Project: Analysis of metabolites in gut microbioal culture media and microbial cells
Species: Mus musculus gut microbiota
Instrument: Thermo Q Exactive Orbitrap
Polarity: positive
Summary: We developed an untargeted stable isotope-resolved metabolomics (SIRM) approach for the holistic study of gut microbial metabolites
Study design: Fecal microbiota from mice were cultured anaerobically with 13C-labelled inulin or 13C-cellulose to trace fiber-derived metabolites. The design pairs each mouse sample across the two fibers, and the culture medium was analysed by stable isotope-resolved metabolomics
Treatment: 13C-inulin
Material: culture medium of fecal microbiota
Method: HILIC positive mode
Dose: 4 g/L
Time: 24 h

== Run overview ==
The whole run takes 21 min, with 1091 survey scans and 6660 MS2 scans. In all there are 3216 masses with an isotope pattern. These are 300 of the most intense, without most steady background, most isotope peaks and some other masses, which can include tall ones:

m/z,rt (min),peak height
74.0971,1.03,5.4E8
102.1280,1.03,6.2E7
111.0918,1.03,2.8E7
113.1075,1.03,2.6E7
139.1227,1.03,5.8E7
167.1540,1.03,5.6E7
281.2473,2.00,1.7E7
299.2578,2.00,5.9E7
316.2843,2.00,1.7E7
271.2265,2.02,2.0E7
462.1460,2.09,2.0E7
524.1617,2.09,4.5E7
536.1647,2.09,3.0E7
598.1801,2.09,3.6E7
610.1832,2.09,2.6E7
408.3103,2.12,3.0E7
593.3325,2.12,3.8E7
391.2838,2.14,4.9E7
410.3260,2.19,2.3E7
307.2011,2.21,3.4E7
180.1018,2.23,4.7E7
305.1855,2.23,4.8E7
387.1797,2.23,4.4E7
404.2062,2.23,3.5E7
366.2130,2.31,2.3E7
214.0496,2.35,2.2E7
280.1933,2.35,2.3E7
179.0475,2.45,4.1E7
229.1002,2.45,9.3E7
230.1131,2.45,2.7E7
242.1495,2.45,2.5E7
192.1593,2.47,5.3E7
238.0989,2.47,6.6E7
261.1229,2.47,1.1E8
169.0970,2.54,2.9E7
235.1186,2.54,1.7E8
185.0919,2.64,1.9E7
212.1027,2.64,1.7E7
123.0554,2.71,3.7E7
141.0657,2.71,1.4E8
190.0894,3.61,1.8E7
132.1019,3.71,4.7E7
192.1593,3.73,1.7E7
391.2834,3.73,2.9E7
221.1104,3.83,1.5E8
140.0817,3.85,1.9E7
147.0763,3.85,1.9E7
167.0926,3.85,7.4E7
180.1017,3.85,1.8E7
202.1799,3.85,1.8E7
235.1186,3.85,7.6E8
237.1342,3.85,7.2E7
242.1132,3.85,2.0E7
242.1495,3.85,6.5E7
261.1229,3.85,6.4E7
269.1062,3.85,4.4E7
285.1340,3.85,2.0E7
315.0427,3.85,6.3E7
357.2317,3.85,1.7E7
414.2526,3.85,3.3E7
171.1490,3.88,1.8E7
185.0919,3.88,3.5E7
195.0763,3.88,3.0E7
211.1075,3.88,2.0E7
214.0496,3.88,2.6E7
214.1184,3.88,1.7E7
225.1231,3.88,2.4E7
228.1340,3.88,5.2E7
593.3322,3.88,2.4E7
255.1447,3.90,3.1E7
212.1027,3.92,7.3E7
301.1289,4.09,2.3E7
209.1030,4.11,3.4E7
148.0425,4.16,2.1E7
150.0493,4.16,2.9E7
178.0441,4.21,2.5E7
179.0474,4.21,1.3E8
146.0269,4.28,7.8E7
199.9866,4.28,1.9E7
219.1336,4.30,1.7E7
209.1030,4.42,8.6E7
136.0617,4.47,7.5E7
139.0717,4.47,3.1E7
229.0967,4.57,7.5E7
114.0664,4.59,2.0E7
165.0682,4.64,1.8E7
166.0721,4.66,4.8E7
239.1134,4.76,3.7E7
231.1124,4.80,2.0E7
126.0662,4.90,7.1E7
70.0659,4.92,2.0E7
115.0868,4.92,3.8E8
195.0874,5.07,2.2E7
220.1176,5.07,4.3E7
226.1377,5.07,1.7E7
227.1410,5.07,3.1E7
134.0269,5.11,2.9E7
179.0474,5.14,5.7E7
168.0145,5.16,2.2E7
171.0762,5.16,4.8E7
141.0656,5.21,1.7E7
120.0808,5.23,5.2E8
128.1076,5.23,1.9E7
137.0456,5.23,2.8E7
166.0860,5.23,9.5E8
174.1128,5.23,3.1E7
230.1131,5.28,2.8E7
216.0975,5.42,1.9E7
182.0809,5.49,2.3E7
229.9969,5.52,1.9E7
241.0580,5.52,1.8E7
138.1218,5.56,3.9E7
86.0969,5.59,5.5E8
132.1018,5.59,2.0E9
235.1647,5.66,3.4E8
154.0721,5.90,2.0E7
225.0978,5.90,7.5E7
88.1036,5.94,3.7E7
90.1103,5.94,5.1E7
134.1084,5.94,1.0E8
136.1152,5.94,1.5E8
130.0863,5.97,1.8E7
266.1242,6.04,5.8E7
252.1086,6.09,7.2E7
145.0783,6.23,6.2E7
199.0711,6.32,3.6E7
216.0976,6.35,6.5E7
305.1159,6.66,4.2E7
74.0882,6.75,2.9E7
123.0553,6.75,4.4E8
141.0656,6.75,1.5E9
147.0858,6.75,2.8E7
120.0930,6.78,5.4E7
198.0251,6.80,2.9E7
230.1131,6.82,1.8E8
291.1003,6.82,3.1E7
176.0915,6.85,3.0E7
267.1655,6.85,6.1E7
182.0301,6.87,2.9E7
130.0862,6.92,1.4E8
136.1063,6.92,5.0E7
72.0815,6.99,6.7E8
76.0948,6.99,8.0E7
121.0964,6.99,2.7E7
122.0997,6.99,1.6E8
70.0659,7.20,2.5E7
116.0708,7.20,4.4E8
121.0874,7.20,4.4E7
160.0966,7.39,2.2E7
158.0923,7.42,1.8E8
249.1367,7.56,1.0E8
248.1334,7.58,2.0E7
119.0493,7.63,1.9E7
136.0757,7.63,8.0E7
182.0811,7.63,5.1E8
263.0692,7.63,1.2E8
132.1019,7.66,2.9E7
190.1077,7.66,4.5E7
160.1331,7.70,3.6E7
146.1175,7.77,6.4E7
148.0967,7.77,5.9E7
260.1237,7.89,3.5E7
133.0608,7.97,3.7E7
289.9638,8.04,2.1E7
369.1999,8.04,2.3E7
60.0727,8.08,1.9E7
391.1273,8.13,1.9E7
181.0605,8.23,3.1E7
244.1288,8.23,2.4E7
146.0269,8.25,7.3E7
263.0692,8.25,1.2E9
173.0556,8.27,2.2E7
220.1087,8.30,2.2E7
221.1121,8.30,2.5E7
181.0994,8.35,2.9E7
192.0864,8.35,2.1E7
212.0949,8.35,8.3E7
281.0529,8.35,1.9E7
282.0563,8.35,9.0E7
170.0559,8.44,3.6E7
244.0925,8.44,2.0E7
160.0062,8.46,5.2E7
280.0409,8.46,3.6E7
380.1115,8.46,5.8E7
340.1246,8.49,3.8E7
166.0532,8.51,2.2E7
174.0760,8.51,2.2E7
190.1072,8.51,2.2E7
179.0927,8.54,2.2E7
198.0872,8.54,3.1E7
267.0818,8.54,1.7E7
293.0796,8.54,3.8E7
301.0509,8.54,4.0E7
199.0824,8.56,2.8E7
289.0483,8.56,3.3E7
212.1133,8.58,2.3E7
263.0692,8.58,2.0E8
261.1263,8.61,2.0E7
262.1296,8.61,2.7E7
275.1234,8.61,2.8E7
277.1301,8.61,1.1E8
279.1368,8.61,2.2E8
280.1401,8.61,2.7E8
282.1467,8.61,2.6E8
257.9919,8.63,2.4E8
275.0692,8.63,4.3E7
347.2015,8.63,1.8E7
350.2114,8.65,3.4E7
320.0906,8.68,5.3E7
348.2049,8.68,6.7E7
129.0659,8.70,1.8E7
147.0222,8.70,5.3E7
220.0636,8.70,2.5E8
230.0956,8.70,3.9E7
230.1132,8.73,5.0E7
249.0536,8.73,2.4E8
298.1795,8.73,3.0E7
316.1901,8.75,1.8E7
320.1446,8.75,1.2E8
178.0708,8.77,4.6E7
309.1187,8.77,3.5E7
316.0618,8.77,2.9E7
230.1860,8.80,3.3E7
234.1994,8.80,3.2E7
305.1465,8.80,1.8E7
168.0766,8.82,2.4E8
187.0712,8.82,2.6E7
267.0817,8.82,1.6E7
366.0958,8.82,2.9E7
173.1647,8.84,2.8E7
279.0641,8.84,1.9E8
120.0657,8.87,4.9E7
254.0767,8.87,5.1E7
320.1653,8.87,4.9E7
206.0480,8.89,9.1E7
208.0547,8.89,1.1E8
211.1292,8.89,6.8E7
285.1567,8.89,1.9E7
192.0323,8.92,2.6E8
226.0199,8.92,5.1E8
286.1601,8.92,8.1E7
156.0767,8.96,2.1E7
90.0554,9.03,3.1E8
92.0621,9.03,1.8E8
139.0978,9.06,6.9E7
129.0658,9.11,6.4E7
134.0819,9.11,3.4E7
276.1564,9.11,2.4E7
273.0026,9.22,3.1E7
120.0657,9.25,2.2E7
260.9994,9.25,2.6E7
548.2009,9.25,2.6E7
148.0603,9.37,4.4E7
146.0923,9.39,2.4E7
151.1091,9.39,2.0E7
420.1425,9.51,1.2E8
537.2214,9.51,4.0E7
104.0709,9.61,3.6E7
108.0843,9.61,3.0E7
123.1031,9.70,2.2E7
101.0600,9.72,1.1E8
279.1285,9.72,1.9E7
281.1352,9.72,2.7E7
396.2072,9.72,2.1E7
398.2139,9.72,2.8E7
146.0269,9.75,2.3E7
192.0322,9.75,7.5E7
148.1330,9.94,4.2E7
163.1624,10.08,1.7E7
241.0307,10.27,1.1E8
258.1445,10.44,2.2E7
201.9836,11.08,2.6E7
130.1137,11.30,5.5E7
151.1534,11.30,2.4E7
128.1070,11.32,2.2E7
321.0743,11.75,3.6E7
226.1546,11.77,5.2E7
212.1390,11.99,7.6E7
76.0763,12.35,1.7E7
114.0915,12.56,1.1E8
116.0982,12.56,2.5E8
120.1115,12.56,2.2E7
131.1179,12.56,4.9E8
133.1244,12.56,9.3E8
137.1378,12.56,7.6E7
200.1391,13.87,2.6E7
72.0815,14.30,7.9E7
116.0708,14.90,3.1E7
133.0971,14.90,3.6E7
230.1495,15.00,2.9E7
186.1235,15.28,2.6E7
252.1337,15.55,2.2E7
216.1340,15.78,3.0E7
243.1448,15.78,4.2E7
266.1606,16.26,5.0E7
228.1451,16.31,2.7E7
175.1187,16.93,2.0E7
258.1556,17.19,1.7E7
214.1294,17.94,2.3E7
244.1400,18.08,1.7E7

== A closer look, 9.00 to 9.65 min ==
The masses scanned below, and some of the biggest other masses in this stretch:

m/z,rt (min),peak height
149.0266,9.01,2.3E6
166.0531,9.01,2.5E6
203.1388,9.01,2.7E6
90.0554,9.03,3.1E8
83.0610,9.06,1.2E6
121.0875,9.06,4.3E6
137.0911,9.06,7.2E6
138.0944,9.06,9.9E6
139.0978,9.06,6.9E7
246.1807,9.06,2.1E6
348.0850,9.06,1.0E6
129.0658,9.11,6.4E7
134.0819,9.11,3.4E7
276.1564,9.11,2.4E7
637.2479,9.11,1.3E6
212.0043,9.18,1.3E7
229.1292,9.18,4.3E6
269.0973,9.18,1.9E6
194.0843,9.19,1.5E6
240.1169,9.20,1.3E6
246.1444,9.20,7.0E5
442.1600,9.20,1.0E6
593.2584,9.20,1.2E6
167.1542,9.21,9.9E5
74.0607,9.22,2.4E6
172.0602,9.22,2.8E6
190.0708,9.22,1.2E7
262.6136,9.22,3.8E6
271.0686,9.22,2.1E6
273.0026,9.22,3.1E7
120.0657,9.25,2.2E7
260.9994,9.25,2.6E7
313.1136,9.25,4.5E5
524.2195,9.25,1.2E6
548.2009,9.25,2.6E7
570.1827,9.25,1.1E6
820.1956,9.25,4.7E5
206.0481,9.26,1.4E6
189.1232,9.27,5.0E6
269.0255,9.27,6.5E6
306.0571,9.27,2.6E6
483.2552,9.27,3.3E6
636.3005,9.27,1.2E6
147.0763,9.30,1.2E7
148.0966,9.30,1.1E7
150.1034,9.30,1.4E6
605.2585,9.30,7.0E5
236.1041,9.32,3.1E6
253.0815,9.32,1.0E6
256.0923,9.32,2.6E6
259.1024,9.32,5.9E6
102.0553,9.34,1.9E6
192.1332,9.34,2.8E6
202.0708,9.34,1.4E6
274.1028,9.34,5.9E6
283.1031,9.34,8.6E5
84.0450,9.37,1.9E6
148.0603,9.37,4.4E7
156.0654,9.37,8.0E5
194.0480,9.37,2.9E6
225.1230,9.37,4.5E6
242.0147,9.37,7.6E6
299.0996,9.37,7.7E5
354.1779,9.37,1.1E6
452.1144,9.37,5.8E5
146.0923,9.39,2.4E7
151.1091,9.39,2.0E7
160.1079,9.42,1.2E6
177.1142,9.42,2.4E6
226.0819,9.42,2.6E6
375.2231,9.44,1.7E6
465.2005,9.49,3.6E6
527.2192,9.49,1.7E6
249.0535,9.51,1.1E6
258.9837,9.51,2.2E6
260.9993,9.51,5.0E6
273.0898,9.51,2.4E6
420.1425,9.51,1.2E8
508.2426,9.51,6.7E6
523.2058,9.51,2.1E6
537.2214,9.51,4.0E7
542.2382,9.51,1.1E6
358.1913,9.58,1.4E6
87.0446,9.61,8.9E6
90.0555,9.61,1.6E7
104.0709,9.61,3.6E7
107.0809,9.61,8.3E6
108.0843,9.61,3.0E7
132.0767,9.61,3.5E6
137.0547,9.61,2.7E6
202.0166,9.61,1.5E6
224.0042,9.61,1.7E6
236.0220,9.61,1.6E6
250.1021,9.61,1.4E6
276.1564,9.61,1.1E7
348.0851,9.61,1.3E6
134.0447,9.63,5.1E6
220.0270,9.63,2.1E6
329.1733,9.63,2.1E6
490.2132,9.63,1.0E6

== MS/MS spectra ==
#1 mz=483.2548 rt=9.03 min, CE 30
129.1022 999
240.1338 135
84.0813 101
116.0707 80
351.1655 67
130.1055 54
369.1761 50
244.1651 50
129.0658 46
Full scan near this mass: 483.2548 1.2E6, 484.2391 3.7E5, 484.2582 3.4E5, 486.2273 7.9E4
C21H35N6O7+; most likely C21H34N6O7 as [M+H]+. No structure assigned. Confidence 0.96.
Peak assignments:
- m/z 369.1761 C16H25N4O6+
- m/z 351.1655 C16H23N4O5+
- m/z 244.1651 C11H22N3O3+
- m/z 240.1338 C11H18N3O3+
- m/z 129.1022 C6H13N2O+
- m/z 129.0658 C5H9N2O2+
- m/z 116.0707 C5H10NO2+
- m/z 84.0813 C5H10N+
Candidates for C21H34N6O7 [M+H]+, with the chance of each:
- NCCCCC(NC(=O)C(CCC(N)=O)NC(=O)C1CCC(=O)N1)C(=O)N1CCCC1C(=O)O (in silico) (0.20)
- other (0.80)

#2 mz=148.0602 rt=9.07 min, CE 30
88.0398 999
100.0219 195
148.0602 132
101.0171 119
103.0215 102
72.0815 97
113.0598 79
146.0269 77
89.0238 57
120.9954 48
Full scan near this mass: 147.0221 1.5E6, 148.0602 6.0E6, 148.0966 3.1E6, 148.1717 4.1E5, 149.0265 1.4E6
C5H10NO4+; most likely C5H9NO4 as [M+H]+. No structure assigned. Confidence 0.98.
Peak assignments:
- m/z 148.0602 C5H10NO4+ precursor
- m/z 89.0238 C3H5O3+
- m/z 88.0398 C3H6NO2+

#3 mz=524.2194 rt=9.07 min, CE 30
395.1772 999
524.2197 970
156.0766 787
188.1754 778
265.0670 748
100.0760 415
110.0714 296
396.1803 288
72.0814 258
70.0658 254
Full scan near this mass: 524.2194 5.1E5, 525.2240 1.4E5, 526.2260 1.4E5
Neutral losses: C5H7NO3 to 395.1772. Low-mass fragments fit 156.0766 C6H10N3O2+, 110.0714 C5H8N3+, 100.0760 C5H10NO+, 72.0814 C4H10N+, 70.0658 C4H8N+. Possible markers: 110.0714 (histidine immonium), 70.0658 (proline immonium).

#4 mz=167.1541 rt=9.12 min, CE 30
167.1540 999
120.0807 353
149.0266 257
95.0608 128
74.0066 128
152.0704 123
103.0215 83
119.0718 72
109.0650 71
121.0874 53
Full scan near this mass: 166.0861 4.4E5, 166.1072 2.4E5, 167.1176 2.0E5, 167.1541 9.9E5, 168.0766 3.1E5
Tentative composition C10H19N2+. This spectrum alone may not be enough to confirm it.

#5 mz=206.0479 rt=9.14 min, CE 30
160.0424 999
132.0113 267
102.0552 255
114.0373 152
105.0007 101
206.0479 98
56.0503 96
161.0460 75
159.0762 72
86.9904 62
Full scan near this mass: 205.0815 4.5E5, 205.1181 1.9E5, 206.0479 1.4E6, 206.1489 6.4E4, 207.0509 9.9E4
Level 3: related to the [M+H]+ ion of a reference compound, O=C(O)CC(NC(CS)C(=O)O)C(=O)O, with -O2 (-31.9898 Da). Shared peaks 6, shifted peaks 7. Formula C7H11NO4S, [M+H]+. The formula is firmer than the structure.
Peak assignments:
- m/z 206.0479 C7H12NO4S+ precursor
- m/z 160.0424 C6H10NO2S+
- m/z 132.0113 C4H6NO2S+
- m/z 114.0373 C5H8NS+
- m/z 105.0007 C3H5O2S+
- m/z 102.0552 C4H8NO2+
- m/z 86.9904 C3H3OS+
- m/z 56.0503 C3H6N+

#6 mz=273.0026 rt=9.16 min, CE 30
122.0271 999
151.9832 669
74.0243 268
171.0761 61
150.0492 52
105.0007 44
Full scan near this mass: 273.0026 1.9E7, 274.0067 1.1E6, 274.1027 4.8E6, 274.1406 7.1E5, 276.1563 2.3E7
C6H13N2O4S3+; most likely C6H12N2O4S3 as [M+H]+. No structure assigned. Confidence 0.94.
Peak assignments:
- m/z 151.9832 C3H6NO2S2+
- m/z 122.0271 C3H8NO2S+
- m/z 105.0007 C3H5O2S+
- m/z 74.0243 C2H4NO2+
Candidates for C6H12N2O4S3 [M+H]+, with the chance of each:
- Bis(2-amino-2-carboxyethyl)trisulfide, NC(CSSSCC(N)C(=O)O)C(=O)O (0.48)
- NC(CSSC(S)C(N)C(=O)O)C(=O)O (0.03)
- NC(CSSCC(N)(S)C(=O)O)C(=O)O (0.03)
- other (0.46)

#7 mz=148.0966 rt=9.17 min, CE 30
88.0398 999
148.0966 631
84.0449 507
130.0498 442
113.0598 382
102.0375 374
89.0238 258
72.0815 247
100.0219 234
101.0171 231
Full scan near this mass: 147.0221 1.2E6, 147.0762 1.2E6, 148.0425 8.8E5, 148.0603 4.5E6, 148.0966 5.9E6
Ion formula C6H14NO3+; adduct and structure open. Confidence 0.97.
Peak assignments:
- m/z 148.0966 C6H14NO3+ precursor
- m/z 113.0598 C6H9O2+
- m/z 89.0238 C3H5O3+
- m/z 88.0398 C3H6NO2+
- m/z 84.0449 C4H6NO+
- m/z 72.0815 C4H10N+

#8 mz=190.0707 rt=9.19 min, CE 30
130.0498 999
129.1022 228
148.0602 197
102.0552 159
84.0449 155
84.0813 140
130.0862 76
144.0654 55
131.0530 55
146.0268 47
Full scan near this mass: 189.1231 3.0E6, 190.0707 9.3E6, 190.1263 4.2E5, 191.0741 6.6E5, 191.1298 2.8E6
C7H12NO5+; most likely C7H11NO5 as [M+H]+. No structure assigned. Confidence 0.99.
Peak assignments:
- m/z 148.0602 C5H10NO4+
- m/z 144.0654 C6H10NO3+
- m/z 130.0498 C5H8NO3+
- m/z 102.0552 C4H8NO2+
- m/z 84.0813 C5H10N+
- m/z 84.0449 C4H6NO+
Candidates for C7H11NO5 [M+H]+, with the chance of each:
- N-acetyl-dl-glutamic acid, CC(=O)NC(CCC(=O)O)C(=O)O (0.49)
- other (0.51)

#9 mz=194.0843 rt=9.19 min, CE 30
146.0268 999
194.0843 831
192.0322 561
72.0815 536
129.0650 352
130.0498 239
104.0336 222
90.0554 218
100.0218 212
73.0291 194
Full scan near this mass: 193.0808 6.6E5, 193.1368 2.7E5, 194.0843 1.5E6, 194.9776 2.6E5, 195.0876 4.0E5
Low-mass fragments fit 90.0554 C3H8NO2+, 73.0291 C3H5O2+, 72.0815 C4H10N+.

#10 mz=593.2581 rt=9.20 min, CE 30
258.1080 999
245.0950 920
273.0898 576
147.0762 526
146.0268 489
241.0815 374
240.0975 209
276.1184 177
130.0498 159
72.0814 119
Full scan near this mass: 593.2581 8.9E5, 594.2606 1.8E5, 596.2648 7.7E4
Low-mass fragments fit 147.0762 C5H11N2O3+, 130.0498 C5H8NO3+, 72.0814 C4H10N+.

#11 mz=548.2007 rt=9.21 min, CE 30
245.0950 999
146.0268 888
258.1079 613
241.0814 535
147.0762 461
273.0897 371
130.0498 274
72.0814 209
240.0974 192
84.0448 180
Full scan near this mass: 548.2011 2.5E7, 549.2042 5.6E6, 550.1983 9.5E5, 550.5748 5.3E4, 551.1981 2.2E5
Tentative composition C21H34N5O10S+. Confidence 0.78.
Peak assignments:
- m/z 241.0814 C10H13N2O5+
- m/z 240.0974 C10H14N3O4+
- m/z 147.0762 C5H11N2O3+
- m/z 146.0268 C5H8NO2S+
- m/z 130.0498 C5H8NO3+
- m/z 84.0448 C4H6NO+
- m/z 72.0814 C4H10N+

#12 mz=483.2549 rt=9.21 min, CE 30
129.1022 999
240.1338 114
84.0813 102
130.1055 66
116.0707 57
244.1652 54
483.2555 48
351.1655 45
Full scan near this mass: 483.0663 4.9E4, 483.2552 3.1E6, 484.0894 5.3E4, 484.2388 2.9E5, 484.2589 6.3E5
C21H35N6O7+; most likely C21H34N6O7 as [M+H]+. No structure assigned. Confidence 0.97.
Peak assignments:
- m/z 483.2555 C21H35N6O7+ precursor
- m/z 351.1655 C16H23N4O5+
- m/z 244.1652 C11H22N3O3+
- m/z 240.1338 C11H18N3O3+
- m/z 129.1022 C6H13N2O+
- m/z 116.0707 C5H10NO2+
- m/z 84.0813 C5H10N+
Candidates for C21H34N6O7 [M+H]+, with the chance of each:
- NCCCCC(NC(=O)C(CCC(N)=O)NC(=O)C1CCC(=O)N1)C(=O)N1CCCC1C(=O)O (in silico) (0.20)
- other (0.80)

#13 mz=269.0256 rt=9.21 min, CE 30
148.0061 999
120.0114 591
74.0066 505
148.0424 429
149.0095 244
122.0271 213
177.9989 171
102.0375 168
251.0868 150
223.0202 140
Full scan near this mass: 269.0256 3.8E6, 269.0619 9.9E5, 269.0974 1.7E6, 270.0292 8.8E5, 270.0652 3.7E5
Neutral losses: CH2O2 to 223.0202.

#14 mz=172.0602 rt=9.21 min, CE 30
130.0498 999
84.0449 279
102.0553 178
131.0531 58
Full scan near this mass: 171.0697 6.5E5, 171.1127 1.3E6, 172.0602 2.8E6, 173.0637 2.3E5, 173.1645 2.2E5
Elutes with scan 8, and together they fit one molecule, C7H11NO5, as [M+H]+ there and [M+H-H2O]+ here. That would make the ion C7H10NO4+.
Peak assignments:
- m/z 130.0498 C5H8NO3+
- m/z 102.0553 C4H8NO2+
- m/z 84.0449 C4H6NO+

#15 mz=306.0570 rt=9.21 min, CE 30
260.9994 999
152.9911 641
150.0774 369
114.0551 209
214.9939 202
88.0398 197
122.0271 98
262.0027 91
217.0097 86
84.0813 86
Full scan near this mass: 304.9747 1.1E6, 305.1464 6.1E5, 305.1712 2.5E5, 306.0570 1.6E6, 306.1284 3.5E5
Neutral losses: C2H7N to 260.9994, C3H9NO2 to 214.9939. Low-mass fragments fit 114.0551 C5H8NO2+, 88.0398 C3H6NO2+, 84.0813 C5H10N+.

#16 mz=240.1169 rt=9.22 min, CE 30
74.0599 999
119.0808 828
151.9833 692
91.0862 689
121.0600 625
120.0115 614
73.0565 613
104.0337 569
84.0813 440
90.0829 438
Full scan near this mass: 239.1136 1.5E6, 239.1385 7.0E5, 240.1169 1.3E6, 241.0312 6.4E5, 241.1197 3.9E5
Low-mass fragments fit 91.0862 C3H11N2O+, 84.0813 C5H10N+, 74.0599 C3H8NO+. Possible markers: 84.0813 (lysine or pipecolate immonium).

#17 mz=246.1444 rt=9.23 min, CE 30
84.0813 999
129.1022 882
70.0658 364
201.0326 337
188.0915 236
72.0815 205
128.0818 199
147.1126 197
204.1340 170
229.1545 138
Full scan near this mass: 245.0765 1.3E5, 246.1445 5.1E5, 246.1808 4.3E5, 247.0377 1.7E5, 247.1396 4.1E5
C10H20N3O4+; most likely C10H19N3O4 as [M+H]+. No structure assigned. Confidence 0.99.
Peak assignments:
- m/z 204.1340 C8H18N3O3+
- m/z 188.0915 C8H14NO4+
- m/z 147.1126 C6H15N2O2+
- m/z 129.1022 C6H13N2O+
- m/z 128.0818 C5H10N3O+
- m/z 84.0813 C5H10N+
- m/z 72.0815 C4H10N+
- m/z 70.0658 C4H8N+

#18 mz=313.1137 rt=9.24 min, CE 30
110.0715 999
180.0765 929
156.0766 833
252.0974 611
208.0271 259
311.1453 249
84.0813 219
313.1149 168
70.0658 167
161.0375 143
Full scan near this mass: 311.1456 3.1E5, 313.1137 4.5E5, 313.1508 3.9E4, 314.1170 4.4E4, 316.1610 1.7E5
Tentative composition C12H17N4O6+. Confidence 0.65.
Peak assignments:
- m/z 313.1149 C12H17N4O6+ precursor
- m/z 252.0974 C11H14N3O4+
- m/z 180.0765 C8H10N3O2+
- m/z 156.0766 C6H10N3O2+
- m/z 110.0715 C5H8N3+
- m/z 84.0813 C5H10N+
- m/z 70.0658 C4H8N+

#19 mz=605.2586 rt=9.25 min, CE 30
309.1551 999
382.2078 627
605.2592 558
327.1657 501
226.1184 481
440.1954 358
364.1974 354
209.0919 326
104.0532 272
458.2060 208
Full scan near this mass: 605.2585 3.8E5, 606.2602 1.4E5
Unknown.

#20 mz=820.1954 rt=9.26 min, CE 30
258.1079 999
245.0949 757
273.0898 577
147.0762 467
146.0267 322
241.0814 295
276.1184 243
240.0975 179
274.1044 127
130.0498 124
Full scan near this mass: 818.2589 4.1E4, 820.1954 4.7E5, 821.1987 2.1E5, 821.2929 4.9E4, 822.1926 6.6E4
Low-mass fragments fit 147.0762 C5H11N2O3+, 130.0498 C5H8NO3+.

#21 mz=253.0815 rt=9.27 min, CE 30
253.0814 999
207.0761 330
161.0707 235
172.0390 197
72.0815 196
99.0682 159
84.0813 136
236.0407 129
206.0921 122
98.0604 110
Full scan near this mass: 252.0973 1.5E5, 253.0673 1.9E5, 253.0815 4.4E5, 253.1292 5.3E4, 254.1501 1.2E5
Tentative composition C11H13N2O5+. Confidence 0.58.
Peak assignments:
- m/z 253.0814 C11H13N2O5+ precursor
- m/z 207.0761 C10H11N2O3+
- m/z 172.0390 C10H6NO2+
- m/z 161.0707 C9H9N2O+
- m/z 98.0604 C5H8NO+
- m/z 84.0813 C5H10N+

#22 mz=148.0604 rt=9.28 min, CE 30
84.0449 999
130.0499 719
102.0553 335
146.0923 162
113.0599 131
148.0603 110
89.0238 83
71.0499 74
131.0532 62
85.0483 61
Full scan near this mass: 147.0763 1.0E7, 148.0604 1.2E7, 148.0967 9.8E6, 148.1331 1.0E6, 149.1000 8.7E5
Likely glutamic acid, NC(CCC(=O)O)C(=O)O (C5H9NO4, [M+H]+). Confidence 0.90. The spectrum may be mixed.
Peak assignments:
- m/z 148.0603 C5H10NO4+ precursor
- m/z 130.0499 C5H8NO3+
- m/z 102.0553 C4H8NO2+
- m/z 89.0238 C3H5O3+
- m/z 84.0449 C4H6NO+
- m/z 71.0499 C4H7O+
Candidates for C5H9NO4 [M+H]+, with the chance of each:
- glutamic acid, NC(CCC(=O)O)C(=O)O (0.90)
- other (0.10)

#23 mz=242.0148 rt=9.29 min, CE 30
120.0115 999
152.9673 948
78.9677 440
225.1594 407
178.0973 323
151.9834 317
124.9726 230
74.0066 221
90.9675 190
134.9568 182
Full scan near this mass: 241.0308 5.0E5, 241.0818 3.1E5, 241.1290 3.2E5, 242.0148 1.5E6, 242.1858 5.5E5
[M+H]+ of C6H11NO5S2; a weak lead is 3-Mercaptolactate-cysteine disulfide, NC(CSSCC(O)C(=O)O)C(=O)O or something close to it. Confidence 0.50.
Peak assignments:
- m/z 152.9673 C3H5O3S2+
- m/z 151.9834 C3H6NO2S2+
- m/z 134.9568 C3H3O2S2+
- m/z 124.9726 C2H5O2S2+
- m/z 120.0115 C3H6NO2S+
- m/z 90.9675 C2H3S2+
- m/z 78.9677 CH3S2+
- m/z 74.0066 C2H4NS+
Candidates for C6H11NO5S2 [M+H]+, with the chance of each:
- 3-Mercaptolactate-cysteine disulfide, NC(CSSCC(O)C(=O)O)C(=O)O (0.32)
- other (0.68)

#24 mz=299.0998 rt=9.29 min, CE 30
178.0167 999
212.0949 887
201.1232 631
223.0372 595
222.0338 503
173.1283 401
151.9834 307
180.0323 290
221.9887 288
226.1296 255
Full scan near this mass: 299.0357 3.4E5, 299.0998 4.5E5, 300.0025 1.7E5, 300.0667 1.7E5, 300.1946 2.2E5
Neutral losses: H3PO4 to 201.1232. The spectrum may be mixed.

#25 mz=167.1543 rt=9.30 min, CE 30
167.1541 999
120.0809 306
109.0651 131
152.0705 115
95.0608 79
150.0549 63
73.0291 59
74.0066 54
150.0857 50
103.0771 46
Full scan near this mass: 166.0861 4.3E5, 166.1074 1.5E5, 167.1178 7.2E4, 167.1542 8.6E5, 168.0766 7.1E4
Tentative composition C10H19N2+. This spectrum alone may not be enough to confirm it.

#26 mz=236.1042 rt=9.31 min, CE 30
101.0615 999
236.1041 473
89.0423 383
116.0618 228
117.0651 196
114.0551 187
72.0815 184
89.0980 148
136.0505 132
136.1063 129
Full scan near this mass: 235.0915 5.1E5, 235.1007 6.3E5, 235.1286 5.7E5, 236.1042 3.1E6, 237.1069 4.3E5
Low-mass fragments fit 114.0551 C5H8NO2+, 72.0815 C4H10N+.

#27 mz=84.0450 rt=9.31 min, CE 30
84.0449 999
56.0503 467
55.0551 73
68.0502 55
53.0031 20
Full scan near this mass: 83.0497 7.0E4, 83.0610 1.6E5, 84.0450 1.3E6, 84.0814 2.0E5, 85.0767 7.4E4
Neutral losses: CO to 56.0503. Low-mass fragments fit 68.0502 C4H6N+.

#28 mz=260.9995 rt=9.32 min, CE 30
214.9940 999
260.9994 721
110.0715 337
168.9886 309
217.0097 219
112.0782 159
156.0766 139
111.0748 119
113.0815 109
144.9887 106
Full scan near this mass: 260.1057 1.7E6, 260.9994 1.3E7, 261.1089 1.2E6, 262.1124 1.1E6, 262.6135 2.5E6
Neutral losses: CO2 to 217.0097, CH2O2 to 214.9940.

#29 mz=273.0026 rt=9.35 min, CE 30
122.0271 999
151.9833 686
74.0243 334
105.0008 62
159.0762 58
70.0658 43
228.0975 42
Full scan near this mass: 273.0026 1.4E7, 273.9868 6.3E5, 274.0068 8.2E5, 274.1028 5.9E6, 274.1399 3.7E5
C6H13N2O4S3+; most likely C6H12N2O4S3 as [M+H]+. No structure assigned. Confidence 0.93.
Peak assignments:
- m/z 151.9833 C3H6NO2S2+
- m/z 122.0271 C3H8NO2S+
- m/z 105.0008 C3H5O2S+
- m/z 74.0243 C2H4NO2+
- m/z 70.0658 C4H8N+
Candidates for C6H12N2O4S3 [M+H]+, with the chance of each:
- Bis(2-amino-2-carboxyethyl)trisulfide, NC(CSSSCC(N)C(=O)O)C(=O)O (0.48)
- NC(CSSC(S)C(N)C(=O)O)C(=O)O (0.03)
- NC(CSSCC(N)(S)C(=O)O)C(=O)O (0.03)
- other (0.46)

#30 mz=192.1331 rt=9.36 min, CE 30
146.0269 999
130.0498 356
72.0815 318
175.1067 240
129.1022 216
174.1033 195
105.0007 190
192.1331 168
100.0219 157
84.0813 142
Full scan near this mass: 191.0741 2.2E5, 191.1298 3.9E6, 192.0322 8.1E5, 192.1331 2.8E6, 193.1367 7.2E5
Neutral losses: NH3 to 175.1067. Low-mass fragments fit 129.1022 C6H13N2O+, 84.0813 C5H10N+, 72.0815 C4H10N+.

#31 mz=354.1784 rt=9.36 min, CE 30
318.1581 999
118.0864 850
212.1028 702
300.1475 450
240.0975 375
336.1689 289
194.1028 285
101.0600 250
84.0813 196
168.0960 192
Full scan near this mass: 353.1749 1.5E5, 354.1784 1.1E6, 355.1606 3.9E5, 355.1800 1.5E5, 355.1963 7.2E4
Candidate ion formulas, none certain: C18H25N3NaO3+, score 0.11. Neutral losses: H2O to 336.1689, 2 H2O to 318.1581, 3 H2O to 300.1475. Low-mass fragments fit 118.0864 C5H12NO2+, 101.0600 C5H9O2+, 84.0813 C5H10N+. Possible markers: 84.0813 (lysine or pipecolate immonium).

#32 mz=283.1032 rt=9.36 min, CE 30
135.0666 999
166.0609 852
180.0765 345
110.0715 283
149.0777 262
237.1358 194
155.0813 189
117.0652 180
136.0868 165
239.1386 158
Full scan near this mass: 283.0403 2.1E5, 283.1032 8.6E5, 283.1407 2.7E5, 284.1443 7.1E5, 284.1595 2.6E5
Tentative composition C11H15N4O5+. This scan alone may not settle the call. Confidence 0.77.
Peak assignments:
- m/z 180.0765 C8H10N3O2+
- m/z 166.0609 C7H8N3O2+
- m/z 155.0813 C7H11N2O2+
- m/z 136.0868 C7H10N3+
- m/z 135.0666 C6H7N4+
- m/z 117.0652 C4H9N2O2+
- m/z 110.0715 C5H8N3+

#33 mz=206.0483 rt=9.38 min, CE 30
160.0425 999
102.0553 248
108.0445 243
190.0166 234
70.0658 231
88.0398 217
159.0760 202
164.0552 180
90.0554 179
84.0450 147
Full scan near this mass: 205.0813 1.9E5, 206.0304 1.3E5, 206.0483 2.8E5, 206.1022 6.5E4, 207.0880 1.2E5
C7H12NO4S+; most likely C7H11NO4S as [M+H]+. No structure assigned. Confidence 0.76.
Peak assignments:
- m/z 190.0166 C6H8NO4S+
- m/z 160.0425 C6H10NO2S+
- m/z 108.0445 C6H6NO+
- m/z 102.0553 C4H8NO2+
- m/z 90.0554 C3H8NO2+
- m/z 88.0398 C3H6NO2+
- m/z 84.0450 C4H6NO+
- m/z 70.0658 C4H8N+

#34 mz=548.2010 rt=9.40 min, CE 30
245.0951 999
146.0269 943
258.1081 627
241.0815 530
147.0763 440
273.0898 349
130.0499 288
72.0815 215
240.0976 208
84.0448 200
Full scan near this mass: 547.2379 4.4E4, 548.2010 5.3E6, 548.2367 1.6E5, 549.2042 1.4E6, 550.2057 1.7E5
Tentative composition C21H34N5O10S+. Confidence 0.78.
Peak assignments:
- m/z 258.1081 C10H16N3O5+
- m/z 241.0815 C10H13N2O5+
- m/z 240.0976 C10H14N3O4+
- m/z 147.0763 C5H11N2O3+
- m/z 146.0269 C5H8NO2S+
- m/z 130.0499 C5H8NO3+
- m/z 84.0448 C4H6NO+
- m/z 72.0815 C4H10N+

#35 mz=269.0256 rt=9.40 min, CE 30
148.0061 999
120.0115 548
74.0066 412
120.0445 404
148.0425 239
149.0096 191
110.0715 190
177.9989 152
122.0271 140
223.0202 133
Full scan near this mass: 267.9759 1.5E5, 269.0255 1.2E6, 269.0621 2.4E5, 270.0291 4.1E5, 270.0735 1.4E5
Neutral losses: CH2O2 to 223.0202.

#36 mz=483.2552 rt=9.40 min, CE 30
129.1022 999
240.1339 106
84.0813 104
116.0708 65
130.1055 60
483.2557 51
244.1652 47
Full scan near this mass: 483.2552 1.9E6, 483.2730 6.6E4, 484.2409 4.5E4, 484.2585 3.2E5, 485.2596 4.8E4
C21H35N6O7+; most likely C21H34N6O7 as [M+H]+. No structure assigned. Confidence 0.97.
Peak assignments:
- m/z 483.2557 C21H35N6O7+ precursor
- m/z 244.1652 C11H22N3O3+
- m/z 240.1339 C11H18N3O3+
- m/z 129.1022 C6H13N2O+
- m/z 116.0708 C5H10NO2+
- m/z 84.0813 C5H10N+
Candidates for C21H34N6O7 [M+H]+, with the chance of each:
- NCCCCC(NC(=O)C(CCC(N)=O)NC(=O)C1CCC(=O)N1)C(=O)N1CCCC1C(=O)O (in silico) (0.20)
- other (0.80)

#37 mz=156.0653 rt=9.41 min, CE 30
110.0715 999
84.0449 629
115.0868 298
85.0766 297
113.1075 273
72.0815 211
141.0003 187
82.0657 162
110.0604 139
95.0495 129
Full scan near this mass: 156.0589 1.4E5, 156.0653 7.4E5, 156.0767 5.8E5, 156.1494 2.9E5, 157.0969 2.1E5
Tentative composition C7H10NO3+. The spectrum may be mixed.

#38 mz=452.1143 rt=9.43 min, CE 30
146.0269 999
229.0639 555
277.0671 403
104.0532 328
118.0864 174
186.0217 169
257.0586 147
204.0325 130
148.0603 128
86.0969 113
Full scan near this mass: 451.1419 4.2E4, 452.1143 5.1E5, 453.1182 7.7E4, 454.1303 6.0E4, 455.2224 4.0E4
Low-mass fragments fit 118.0864 C5H12NO2+, 86.0969 C5H12N+.

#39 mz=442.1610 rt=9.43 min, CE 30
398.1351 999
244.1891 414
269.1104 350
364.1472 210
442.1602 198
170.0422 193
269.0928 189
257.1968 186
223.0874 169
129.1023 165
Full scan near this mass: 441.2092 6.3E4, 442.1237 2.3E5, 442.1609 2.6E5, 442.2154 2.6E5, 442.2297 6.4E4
Low-mass fragments fit 129.1023 C6H13N2O+. The spectrum may be mixed.

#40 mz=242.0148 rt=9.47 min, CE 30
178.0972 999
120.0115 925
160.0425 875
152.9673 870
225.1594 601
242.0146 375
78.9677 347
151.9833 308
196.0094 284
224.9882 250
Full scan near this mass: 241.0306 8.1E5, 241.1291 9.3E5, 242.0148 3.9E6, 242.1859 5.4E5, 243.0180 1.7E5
C6H12NO5S2+; most likely C6H11NO5S2 as [M+H]+. No structure assigned. Confidence 0.98.
Peak assignments:
- m/z 242.0146 C6H12NO5S2+ precursor
- m/z 224.9882 C6H9O5S2+
- m/z 196.0094 C5H10NO3S2+
- m/z 160.0425 C6H10NO2S+
- m/z 152.9673 C3H5O3S2+
- m/z 151.9833 C3H6NO2S2+
- m/z 120.0115 C3H6NO2S+
- m/z 78.9677 CH3S2+
Candidates for C6H11NO5S2 [M+H]+, with the chance of each:
- 3-Mercaptolactate-cysteine disulfide, NC(CSSCC(O)C(=O)O)C(=O)O (0.32)
- other (0.68)

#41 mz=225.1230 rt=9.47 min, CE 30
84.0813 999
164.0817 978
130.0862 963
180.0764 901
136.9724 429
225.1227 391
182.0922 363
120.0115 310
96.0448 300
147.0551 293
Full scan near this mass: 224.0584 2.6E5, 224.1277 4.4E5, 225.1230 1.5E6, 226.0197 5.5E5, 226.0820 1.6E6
Tentative composition C11H17N2O3+.

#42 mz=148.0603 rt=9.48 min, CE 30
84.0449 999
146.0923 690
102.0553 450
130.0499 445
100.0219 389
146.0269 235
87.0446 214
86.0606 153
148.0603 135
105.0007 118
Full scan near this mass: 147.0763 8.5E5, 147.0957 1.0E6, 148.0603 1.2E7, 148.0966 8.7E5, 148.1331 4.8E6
C5H10NO4+; most likely C5H9NO4 as [M+H]+. No structure assigned. Confidence 0.87.
Peak assignments:
- m/z 148.0603 C5H10NO4+ precursor
- m/z 130.0499 C5H8NO3+
- m/z 102.0553 C4H8NO2+
- m/z 87.0446 C4H7O2+
- m/z 86.0606 C4H8NO+
- m/z 84.0449 C4H6NO+
Candidates for C5H9NO4 [M+H]+, with the chance of each:
- glutamic acid, NC(CCC(=O)O)C(=O)O (0.21)
- 4-Hydroxyglutamate semialdehyde, NC(CC(O)C=O)C(=O)O (0.12)
- O=C(O)C1NCC(O)C1O (0.04)
- other (0.63)

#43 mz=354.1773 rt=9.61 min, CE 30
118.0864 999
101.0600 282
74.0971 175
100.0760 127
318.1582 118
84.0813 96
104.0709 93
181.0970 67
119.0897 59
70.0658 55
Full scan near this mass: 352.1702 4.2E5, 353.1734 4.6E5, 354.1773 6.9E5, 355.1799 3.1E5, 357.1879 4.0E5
Low-mass fragments fit 118.0864 C5H12NO2+, 104.0709 C4H10NO2+, 101.0600 C5H9O2+, 100.0760 C5H10NO+, 84.0813 C5H10N+, 74.0971 C4H12N+, 70.0658 C4H8N+.

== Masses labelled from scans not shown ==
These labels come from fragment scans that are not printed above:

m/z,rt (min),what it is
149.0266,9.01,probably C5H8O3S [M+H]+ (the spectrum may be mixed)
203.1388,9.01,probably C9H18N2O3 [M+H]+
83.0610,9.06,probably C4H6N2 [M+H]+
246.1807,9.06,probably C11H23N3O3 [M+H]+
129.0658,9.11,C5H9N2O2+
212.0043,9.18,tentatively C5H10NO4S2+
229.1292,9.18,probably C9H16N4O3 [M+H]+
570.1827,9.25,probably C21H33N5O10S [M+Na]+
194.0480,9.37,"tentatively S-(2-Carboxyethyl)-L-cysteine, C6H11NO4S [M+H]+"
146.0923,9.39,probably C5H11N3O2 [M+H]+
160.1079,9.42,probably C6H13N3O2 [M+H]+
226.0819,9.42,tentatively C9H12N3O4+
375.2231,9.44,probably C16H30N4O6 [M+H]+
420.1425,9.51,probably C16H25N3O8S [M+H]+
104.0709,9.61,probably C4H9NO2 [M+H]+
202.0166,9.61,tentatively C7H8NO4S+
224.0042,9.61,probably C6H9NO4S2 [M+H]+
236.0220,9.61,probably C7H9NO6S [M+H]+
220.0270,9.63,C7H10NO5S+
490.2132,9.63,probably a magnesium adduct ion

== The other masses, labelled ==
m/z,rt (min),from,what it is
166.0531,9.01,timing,probably [M+NH4]+ of the molecule that gives 149.0266 (C5H8O3S)
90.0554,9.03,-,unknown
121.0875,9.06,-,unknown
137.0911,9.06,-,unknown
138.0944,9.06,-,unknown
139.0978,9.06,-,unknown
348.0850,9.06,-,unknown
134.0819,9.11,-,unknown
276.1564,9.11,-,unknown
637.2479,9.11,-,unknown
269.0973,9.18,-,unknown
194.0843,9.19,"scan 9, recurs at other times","unknown (perhaps background, or a peak's tail)"
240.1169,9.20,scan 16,unknown
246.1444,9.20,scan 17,probably C10H19N3O4 [M+H]+
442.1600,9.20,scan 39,unknown
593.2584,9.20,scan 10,unknown
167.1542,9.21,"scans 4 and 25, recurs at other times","tentatively C10H19N2+ (perhaps background, or a peak's tail)"
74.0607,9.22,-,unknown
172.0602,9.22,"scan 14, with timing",probably [M+H-H2O]+ of the molecule that gives 190.0708 (C7H11NO5)
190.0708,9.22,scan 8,probably C7H11NO5 [M+H]+
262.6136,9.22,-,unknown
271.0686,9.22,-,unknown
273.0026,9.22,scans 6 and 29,probably C6H12N2O4S3 [M+H]+
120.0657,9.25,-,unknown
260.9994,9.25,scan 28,unknown
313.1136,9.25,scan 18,tentatively C12H17N4O6+
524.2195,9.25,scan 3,unknown
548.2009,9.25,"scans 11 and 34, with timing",probably [M+H]+ of the molecule that gives 570.1827 (C21H33N5O10S)
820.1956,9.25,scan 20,unknown
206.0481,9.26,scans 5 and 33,probably C7H11NO4S [M+H]+
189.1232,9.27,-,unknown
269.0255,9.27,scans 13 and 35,unknown
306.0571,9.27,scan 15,unknown
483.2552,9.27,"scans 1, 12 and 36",probably C21H34N6O7 [M+H]+
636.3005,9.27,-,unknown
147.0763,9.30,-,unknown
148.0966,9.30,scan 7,C6H14NO3+
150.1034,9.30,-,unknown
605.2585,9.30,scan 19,unknown
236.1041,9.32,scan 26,unknown
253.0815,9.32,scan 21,tentatively C11H13N2O5+
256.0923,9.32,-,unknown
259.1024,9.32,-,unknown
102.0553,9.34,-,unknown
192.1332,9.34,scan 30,unknown
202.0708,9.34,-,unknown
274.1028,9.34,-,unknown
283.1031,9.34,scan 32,tentatively C11H15N4O5+
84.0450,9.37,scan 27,unknown
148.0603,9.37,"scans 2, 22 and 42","likely glutamic acid, C5H9NO4 [M+H]+ (the spectrum may be mixed)"
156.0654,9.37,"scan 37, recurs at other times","tentatively C7H10NO3+ (the spectrum may be mixed) (perhaps background, or a peak's tail)"
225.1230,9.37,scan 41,tentatively C11H17N2O3+
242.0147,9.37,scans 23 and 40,"tentatively 3-Mercaptolactate-cysteine disulfide or an isomer, C6H11NO5S2 [M+H]+"
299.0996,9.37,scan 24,unknown
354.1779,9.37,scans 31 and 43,unknown
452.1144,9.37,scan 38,unknown
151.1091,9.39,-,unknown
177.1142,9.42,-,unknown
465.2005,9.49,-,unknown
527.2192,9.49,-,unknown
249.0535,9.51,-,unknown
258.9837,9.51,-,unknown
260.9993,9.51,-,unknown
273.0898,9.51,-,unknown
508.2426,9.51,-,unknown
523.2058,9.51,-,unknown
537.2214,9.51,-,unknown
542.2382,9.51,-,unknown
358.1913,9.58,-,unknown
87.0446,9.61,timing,probably [M+H-NH3]+ of the molecule that gives 104.0709 (C4H9NO2)
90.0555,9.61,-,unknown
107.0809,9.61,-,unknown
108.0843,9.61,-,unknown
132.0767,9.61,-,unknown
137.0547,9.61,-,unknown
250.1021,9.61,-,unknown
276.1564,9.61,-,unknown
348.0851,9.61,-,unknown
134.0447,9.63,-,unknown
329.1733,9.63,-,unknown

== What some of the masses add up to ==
- At 9.01 min, 2 masses probably come from one molecule, C5H8O3S: 149.0266 [M+H]+ and 166.0531 [M+NH4]+.
- At 9.22 min, 2 masses probably come from one molecule, C7H11NO5: 190.0708 [M+H]+ and 172.0602 [M+H-H2O]+.
- At 9.25 min, 2 masses probably come from one molecule, C21H33N5O10S: 570.1827 [M+Na]+ and 548.2009 [M+H]+.
- At 9.61 min, 2 masses probably come from one molecule, C4H9NO2: 104.0709 [M+H]+ and 87.0446 [M+H-NH3]+.